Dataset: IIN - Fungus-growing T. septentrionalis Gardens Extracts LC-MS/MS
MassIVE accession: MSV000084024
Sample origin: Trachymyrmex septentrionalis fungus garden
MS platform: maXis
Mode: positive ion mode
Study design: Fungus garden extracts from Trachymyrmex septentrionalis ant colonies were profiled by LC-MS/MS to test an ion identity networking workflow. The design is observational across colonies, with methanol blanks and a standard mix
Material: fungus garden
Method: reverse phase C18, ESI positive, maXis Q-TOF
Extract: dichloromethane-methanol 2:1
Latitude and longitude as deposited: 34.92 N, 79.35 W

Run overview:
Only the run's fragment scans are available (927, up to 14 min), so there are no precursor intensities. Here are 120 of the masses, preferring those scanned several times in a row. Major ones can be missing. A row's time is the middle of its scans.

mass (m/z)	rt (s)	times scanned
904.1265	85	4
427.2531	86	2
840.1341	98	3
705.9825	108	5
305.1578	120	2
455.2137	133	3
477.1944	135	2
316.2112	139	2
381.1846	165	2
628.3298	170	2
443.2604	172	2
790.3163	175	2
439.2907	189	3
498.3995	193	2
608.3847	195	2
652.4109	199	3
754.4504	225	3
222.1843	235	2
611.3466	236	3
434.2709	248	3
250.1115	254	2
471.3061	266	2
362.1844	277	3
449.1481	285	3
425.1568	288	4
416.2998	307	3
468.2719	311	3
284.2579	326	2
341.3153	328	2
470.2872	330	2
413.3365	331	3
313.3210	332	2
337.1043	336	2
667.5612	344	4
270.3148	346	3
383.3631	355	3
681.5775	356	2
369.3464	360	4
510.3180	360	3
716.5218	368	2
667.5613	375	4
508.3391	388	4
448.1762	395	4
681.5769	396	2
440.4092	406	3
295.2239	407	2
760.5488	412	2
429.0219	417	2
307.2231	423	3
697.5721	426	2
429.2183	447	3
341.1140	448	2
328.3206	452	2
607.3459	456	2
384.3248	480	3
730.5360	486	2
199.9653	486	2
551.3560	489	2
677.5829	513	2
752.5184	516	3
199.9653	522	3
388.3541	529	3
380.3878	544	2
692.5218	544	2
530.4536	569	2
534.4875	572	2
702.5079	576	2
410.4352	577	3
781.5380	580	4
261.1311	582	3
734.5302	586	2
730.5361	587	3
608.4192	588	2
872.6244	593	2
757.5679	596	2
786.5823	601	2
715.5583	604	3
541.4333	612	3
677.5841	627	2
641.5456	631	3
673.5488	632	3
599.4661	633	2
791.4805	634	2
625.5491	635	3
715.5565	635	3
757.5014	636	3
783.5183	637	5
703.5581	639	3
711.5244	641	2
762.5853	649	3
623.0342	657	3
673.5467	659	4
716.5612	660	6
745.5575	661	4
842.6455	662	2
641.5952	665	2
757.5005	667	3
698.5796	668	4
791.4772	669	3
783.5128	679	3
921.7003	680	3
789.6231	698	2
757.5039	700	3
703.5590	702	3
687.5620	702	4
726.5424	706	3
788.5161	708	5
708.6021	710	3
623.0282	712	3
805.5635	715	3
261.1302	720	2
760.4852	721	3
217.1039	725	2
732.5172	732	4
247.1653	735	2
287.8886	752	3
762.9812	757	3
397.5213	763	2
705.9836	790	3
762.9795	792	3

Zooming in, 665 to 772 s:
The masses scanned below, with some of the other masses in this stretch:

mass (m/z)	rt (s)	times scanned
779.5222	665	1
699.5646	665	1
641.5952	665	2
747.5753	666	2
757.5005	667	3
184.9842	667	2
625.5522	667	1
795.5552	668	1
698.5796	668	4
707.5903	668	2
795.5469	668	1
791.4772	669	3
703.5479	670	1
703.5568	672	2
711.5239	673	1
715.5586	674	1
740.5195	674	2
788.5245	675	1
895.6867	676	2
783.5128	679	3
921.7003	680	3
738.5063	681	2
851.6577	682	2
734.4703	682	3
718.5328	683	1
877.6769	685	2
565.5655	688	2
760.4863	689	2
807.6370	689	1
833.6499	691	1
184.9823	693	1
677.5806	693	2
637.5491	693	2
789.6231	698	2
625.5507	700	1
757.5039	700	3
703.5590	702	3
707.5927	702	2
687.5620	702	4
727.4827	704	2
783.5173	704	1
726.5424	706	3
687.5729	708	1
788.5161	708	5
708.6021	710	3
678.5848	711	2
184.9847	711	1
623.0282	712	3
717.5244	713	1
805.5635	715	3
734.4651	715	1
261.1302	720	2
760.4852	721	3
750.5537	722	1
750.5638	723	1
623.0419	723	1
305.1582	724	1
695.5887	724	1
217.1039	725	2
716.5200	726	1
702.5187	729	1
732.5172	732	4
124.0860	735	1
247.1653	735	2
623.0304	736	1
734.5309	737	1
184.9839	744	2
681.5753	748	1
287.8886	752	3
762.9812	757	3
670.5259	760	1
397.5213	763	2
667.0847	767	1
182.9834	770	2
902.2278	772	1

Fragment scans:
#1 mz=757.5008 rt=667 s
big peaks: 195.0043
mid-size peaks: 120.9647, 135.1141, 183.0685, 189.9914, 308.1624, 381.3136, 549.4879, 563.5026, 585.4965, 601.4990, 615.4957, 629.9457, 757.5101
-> Ion formula probably C39H75NaO10P+.
Peak formulas, by exact mass:
- 615.4957 C37H68NaO5+

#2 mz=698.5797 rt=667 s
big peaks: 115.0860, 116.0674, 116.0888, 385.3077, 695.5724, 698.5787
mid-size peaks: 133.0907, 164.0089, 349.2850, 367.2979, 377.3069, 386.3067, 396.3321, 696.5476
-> Small ions: 115.0860 C5H11N2O+.

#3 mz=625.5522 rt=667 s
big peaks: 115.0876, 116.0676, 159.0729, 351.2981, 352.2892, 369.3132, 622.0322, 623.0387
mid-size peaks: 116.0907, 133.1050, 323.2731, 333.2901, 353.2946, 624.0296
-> Ion formula probably C37H73N2O5+.

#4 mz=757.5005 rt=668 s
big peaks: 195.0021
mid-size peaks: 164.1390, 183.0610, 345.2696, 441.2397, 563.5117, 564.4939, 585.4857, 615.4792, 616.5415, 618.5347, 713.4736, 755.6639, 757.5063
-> Ion C39H75NaO10P+, likely [M+Na]+ of C39H75O10P; structure open. Estimated probability 0.75.
Peak formulas, by exact mass:
- 195.0021 C3H9NaO6P+
- 441.2397 C21H39NaO6P+
- 757.5063 C39H75NaO10P+ (precursor)

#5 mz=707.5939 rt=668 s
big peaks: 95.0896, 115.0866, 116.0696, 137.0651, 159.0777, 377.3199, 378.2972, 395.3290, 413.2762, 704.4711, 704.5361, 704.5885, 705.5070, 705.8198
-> Small ions: 116.0696 C5H10NO2+, 115.0866 C5H11N2O+.

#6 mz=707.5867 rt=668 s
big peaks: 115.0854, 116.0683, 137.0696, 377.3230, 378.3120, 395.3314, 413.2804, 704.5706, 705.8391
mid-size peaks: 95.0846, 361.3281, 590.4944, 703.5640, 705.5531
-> Small ions: 115.0854 C5H11N2O+.

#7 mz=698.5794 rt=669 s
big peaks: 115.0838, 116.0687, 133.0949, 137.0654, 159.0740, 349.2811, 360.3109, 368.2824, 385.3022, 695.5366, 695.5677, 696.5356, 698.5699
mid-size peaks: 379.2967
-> Not annotated.

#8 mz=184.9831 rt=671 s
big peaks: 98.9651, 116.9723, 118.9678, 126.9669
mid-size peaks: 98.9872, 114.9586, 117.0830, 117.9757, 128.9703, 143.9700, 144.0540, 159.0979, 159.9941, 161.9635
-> Reads as inorganic or metal-containing ion. Estimated probability 0.80.

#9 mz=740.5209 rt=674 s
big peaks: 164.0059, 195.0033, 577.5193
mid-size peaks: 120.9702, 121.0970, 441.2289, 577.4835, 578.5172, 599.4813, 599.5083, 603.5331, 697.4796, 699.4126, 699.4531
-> Ion formula probably C39H76NNaO8P+. Estimated probability 0.65. Likely class: Glycerophospholipids.
Peak formulas, by exact mass:
- 195.0033 C3H9NaO6P+
- 578.5172 C36H68NO4+
- 599.5083 C34H73NaO4P+
- 603.5331 C37H72NaO4+
- 697.4796 C37H71NaO8P+

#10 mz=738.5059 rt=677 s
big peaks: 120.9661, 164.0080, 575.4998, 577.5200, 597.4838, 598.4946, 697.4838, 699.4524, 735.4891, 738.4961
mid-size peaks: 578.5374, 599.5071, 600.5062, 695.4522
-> Tentatively the lipid PE 34:2 (C39H74NO8P, [M+Na]+). Estimated probability 0.65.
Peak formulas, by exact mass:
- 164.0080 C2H8NNaO4P+
- 597.4838 C37H66NaO4+
- 697.4838 C39H70O8P+
- 738.4961 C39H74NNaO8P+ (precursor)

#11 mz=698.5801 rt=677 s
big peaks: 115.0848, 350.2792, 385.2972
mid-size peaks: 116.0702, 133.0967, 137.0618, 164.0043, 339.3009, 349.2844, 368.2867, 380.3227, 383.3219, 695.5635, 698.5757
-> Small ions: 116.0702 C5H10NO2+.

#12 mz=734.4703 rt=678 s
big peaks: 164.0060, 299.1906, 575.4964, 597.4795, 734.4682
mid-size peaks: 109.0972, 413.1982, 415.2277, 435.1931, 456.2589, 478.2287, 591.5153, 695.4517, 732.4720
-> No confident match or formula.

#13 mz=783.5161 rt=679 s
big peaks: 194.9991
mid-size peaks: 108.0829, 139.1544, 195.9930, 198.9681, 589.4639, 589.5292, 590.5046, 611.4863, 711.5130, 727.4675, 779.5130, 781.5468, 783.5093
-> Ion formula probably C41H77NaO10P+.
Peak formulas, by exact mass:
- 711.5130 C37H76O10P+
- 783.5093 C41H77NaO10P+ (precursor)

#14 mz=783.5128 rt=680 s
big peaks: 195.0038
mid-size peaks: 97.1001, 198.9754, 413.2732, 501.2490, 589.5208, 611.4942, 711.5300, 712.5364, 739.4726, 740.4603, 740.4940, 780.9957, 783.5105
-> Ion formula probably C41H77NaO10P+.
Peak formulas, by exact mass:
- 97.1001 C7H13+
- 198.9754 C5H5NaO5P+
- 783.5105 C41H77NaO10P+ (precursor)

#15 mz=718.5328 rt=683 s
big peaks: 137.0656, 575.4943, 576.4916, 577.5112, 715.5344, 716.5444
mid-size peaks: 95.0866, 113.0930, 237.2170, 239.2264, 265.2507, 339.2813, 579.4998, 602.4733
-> Tentatively the lipid PE 34:1 (C39H76NO8P, [M+H]+). Estimated probability 0.58.
Peak formulas, by exact mass:
- 95.0866 C7H11+
- 265.2507 C18H33O+
- 579.4998 C36H67O5+

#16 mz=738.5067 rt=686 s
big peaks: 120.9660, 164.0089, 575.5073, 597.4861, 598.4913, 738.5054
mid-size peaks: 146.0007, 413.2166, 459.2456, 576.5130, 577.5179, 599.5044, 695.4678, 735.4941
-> Ion C39H74NNaO8P+, likely [M+Na]+ of C39H74NO8P; structure open. Estimated probability 0.89. Likely class: Glycerophospholipids.
Peak formulas, by exact mass:
- 146.0007 C4H5NO3P+
- 164.0089 C2H8NNaO4P+
- 459.2456 C21H41NaO7P+
- 575.5073 C37H67O4+

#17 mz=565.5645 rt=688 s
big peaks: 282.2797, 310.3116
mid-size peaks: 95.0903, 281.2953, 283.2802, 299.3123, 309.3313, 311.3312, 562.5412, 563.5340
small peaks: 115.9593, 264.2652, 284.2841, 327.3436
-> [M+H]+ of C36H72N2O2; a weak lead is N-[2-(hexadecanoylamino)ethyl]octadecanamide, CCCCCCCCCCCCCCCCCC(=O)NCCNC(=O)CCCCCCCCCCCCCCC or something close to it. Estimated probability 0.62.
Peak formulas, by exact mass:
- 281.2953 C18H37N2+
- 282.2797 C18H36NO+
- 310.3116 C20H40NO+
- 311.3312 C21H43O+

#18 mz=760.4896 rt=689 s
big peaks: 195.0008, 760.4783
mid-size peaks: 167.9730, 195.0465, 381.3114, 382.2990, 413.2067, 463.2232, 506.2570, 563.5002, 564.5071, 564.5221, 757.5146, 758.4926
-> Ion formula probably C41H72NNaO8P+.

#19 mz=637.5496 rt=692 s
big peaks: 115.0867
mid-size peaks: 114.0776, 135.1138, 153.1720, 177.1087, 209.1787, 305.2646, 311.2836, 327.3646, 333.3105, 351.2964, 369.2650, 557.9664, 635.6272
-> Ion formula probably C38H73N2O5+. Estimated probability 0.60.
Peak formulas, by exact mass:
- 115.0867 C5H11N2O+
- 135.1138 C5H15N2O2+
- 327.3646 C22H47O+
- 333.3105 C18H41N2O3+
- 369.2650 C21H37O5+

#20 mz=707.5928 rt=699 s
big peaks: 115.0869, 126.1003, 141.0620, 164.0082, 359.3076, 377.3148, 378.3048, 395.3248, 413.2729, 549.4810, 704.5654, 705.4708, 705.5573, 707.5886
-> Small ions: 115.0869 C5H11N2O+.

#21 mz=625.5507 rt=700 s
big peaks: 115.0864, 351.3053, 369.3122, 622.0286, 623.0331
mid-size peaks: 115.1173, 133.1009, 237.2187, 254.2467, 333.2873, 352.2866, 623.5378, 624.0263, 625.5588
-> The ion is C37H73N2O5+. Some main peaks are unassigned, so the spectrum may be mixed.

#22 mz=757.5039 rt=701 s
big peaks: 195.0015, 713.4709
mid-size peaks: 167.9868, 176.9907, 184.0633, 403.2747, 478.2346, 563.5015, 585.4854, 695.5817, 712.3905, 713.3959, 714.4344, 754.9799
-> Ion formula probably C39H75NaO10P+.
Peak formulas, by exact mass:
- 176.9907 C3H7NaO5P+
- 195.0015 C3H9NaO6P+

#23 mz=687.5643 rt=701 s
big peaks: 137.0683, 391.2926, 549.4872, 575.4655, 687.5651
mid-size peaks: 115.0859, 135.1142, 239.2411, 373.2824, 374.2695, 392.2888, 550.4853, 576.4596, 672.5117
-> Ion formula probably C40H76N2NaO5+. This ion alone may not settle the call. Estimated probability 0.66.
Peak formulas, by exact mass:
- 115.0859 C5H11N2O+
- 137.0683 C5H10N2NaO+
- 687.5651 C40H76N2NaO5+ (precursor)

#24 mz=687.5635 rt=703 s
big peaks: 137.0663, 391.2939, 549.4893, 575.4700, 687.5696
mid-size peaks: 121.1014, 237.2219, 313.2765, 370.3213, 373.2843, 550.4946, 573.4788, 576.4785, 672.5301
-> Small ions: 121.1014 C9H13+.

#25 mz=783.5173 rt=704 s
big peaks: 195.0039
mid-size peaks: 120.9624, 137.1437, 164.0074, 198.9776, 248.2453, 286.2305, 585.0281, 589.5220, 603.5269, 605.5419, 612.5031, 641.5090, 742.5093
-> Ion C41H77NaO10P+, likely [M+Na]+ of C41H77O10P; structure open. Estimated probability 0.75. Likely class: Glycerophospholipids.
Peak formulas, by exact mass:
- 589.5220 C38H69O4+

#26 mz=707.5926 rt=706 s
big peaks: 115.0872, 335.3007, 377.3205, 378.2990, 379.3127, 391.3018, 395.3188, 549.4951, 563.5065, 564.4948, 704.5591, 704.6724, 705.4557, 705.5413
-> Small ions: 115.0872 C5H11N2O+.

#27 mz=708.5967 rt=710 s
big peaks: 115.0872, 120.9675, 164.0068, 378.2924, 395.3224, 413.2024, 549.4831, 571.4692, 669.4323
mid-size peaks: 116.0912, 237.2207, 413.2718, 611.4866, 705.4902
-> Small ions: 115.0872 C5H11N2O+.

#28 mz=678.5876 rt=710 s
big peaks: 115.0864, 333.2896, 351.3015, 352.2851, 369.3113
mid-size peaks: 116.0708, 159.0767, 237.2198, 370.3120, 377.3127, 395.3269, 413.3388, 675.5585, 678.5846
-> Small ions: 116.0708 C5H10NO2+, 115.0864 C5H11N2O+.

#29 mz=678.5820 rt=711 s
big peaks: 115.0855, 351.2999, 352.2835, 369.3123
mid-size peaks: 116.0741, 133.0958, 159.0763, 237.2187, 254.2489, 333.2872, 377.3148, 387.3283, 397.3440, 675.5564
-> Small ions: 133.0958 C5H13N2O2+, 115.0855 C5H11N2O+.

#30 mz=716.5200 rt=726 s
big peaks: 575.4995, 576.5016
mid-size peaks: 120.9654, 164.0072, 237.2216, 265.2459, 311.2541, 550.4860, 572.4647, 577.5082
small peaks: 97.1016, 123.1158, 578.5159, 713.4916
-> phosphatidylethanolamine; PE 34:2; C39H74NO8P; [M+H]+. Sum composition; the individual chains are not resolved.
Peak formulas, by exact mass:
- 97.1016 C7H13+
- 123.1158 C9H15+
- 237.2216 C16H29O+
- 572.4647 C36H62NO4+
- 575.4995 C37H67O4+
- 578.5159 C36H68NO4+

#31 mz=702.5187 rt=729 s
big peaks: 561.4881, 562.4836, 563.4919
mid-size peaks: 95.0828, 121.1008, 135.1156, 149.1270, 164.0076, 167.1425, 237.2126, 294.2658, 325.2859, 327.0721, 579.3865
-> Small ions: 149.1270 C6H17N2O2+, 121.1008 C9H13+.

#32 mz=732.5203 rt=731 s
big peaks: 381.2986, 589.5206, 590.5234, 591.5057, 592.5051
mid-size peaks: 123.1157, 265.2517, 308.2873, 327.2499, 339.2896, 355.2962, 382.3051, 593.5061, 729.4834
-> Ion formula probably C39H75NO9P+. Estimated probability 0.75.
Peak formulas, by exact mass:
- 123.1157 C9H15+
- 265.2517 C18H33O+
- 339.2896 C21H39O3+
- 355.2962 C25H39O+
- 381.2986 C23H41O4+
- 382.3051 C19H45NO4P+
- 589.5206 C38H69O4+
- 592.5051 C33H71NO5P+

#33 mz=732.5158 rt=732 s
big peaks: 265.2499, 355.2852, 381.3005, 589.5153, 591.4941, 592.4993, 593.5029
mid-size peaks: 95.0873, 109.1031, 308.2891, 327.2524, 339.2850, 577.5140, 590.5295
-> Ion formula probably C39H75NO9P+. Estimated probability 0.82.
Peak formulas, by exact mass:
- 327.2524 C19H35O4+
- 355.2852 C21H39O4+
- 381.3005 C23H41O4+
- 591.4941 C37H67O5+

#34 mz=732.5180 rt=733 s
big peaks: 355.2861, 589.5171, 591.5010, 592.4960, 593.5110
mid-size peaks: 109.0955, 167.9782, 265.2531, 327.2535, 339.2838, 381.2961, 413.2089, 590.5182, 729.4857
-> Ion formula probably C39H75NO9P+. Estimated probability 0.75.
Peak formulas, by exact mass:
- 265.2531 C18H33O+
- 327.2535 C19H35O4+
- 355.2861 C21H39O4+
- 589.5171 C38H69O4+
- 591.5010 C37H67O5+
- 592.4960 C36H66NO5+
- 593.5110 C37H69O5+

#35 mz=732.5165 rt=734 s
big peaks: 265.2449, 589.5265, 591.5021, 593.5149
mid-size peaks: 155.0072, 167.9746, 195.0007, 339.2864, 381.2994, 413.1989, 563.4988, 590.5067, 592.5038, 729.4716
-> Ion C39H75NO9P+, likely [M+H]+ of C39H74NO9P; structure open. Estimated probability 0.82. Likely class: Glycerophospholipids.
Peak formulas, by exact mass:
- 339.2864 C21H39O3+
- 381.2994 C23H41O4+
- 591.5021 C37H67O5+
- 593.5149 C37H69O5+

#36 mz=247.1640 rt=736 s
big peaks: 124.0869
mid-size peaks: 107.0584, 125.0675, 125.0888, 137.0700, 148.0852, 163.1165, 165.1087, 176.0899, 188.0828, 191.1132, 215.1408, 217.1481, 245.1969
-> Ion formula probably C12H19N6+. A better scan would help confirm this. Estimated probability 0.88.
Peak formulas, by exact mass:
- 124.0869 C6H10N3+

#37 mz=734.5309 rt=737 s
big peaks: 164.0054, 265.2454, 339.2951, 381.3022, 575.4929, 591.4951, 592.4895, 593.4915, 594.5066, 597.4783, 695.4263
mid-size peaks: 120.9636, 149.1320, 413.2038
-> Tentatively the lipid PS O-33:1 (C39H76NO9P, [M+H]+). Estimated probability 0.58.
Peak formulas, by exact mass:
- 149.1320 C11H17+
- 591.4951 C37H67O5+
- 593.4915 C33H70O6P+
- 594.5066 C36H68NO5+

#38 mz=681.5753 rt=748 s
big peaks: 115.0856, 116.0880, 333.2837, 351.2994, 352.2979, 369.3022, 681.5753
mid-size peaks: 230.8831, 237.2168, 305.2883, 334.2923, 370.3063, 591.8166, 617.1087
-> Ion formula probably C40H77N2O6+. Estimated probability 0.60.
Candidates for C40H76N2O6 [M+H]+, with the chance of each:
- 29% CCCCCCCCCCCCCC(CC(=O)NC(CCCN)C(=O)O)OC(=O)C(O)CCCCCCCCC1CC1CCCCCC
- 10% CCCCCCCCCCCCCC(CC(=O)NC(CCCN)C(=O)O)OC(=O)CC(O)CCCCCCCC1CC1CCCCCC
- 61% other
Peak formulas, by exact mass:
- 115.0856 C5H11N2O+
- 334.2923 C18H40NO4+
- 351.2994 C21H39N2O2+
- 352.2979 C25H38N+
- 681.5753 C40H77N2O6+ (precursor)

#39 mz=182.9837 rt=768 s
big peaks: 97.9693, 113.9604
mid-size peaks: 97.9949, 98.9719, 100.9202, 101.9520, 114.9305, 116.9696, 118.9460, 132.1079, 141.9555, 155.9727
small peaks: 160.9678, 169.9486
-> Reads as inorganic or metal-containing ion. A better scan would help confirm this. Estimated probability 0.77.

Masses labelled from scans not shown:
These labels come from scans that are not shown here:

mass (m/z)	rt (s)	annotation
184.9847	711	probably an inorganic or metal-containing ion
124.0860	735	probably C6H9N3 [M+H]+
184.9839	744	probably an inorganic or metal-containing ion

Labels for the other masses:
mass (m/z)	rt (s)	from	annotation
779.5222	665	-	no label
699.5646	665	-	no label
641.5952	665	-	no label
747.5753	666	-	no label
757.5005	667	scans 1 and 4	probably C39H75O10P [M+Na]+
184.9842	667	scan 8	probably an inorganic or metal-containing ion
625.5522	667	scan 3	tentatively C37H73N2O5+
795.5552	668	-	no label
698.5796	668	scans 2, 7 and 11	no label
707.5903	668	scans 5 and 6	no label
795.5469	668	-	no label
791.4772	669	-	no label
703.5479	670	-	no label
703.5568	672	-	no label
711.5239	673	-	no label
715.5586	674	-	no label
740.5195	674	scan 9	tentatively C39H76NNaO8P+
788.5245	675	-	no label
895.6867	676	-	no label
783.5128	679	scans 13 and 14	tentatively C41H77NaO10P+
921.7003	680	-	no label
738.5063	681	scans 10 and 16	tentatively PE 34:2, C39H74NO8P [M+Na]+
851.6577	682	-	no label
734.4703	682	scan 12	no label
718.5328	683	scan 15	tentatively PE 34:1, C39H76NO8P [M+H]+
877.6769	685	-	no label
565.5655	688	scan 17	tentatively N-[2-(hexadecanoylamino)ethyl]octadecanamide or an isomer, C36H72N2O2 [M+H]+, usually a lab contaminant
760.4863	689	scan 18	tentatively C41H72NNaO8P+
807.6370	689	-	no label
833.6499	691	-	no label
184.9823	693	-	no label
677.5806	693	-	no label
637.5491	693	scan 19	tentatively C38H73N2O5+
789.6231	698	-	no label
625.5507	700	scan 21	probably C37H73N2O5+ (the spectrum may be mixed)
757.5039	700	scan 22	tentatively C39H75NaO10P+
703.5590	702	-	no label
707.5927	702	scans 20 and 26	no label
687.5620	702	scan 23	tentatively C40H76N2NaO5+
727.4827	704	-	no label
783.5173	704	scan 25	probably C41H77O10P [M+Na]+
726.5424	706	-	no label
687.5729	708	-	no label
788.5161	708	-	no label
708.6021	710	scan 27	no label
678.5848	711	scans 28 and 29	no label
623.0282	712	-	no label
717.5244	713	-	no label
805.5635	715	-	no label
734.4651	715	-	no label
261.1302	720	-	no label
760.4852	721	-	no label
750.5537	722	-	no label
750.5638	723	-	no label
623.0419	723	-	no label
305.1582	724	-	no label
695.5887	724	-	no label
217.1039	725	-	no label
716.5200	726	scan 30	PE 34:2, C39H74NO8P [M+H]+
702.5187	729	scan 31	no label
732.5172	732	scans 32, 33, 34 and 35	probably C39H74NO9P [M+H]+
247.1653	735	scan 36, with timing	probably [2M+H]+ of the molecule that gives 124.0860 (C6H9N3)
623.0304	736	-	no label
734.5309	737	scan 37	tentatively PS O-33:1, C39H76NO9P [M+H]+
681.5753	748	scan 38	tentatively C40H77N2O6+
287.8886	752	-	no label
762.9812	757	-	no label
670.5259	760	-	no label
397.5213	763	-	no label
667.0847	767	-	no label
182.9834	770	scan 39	probably an inorganic or metal-containing ion
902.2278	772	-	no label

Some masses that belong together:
- At 735 s, 2 masses probably come from one molecule, C6H9N3: 124.0860 [M+H]+ and 247.1653 [2M+H]+.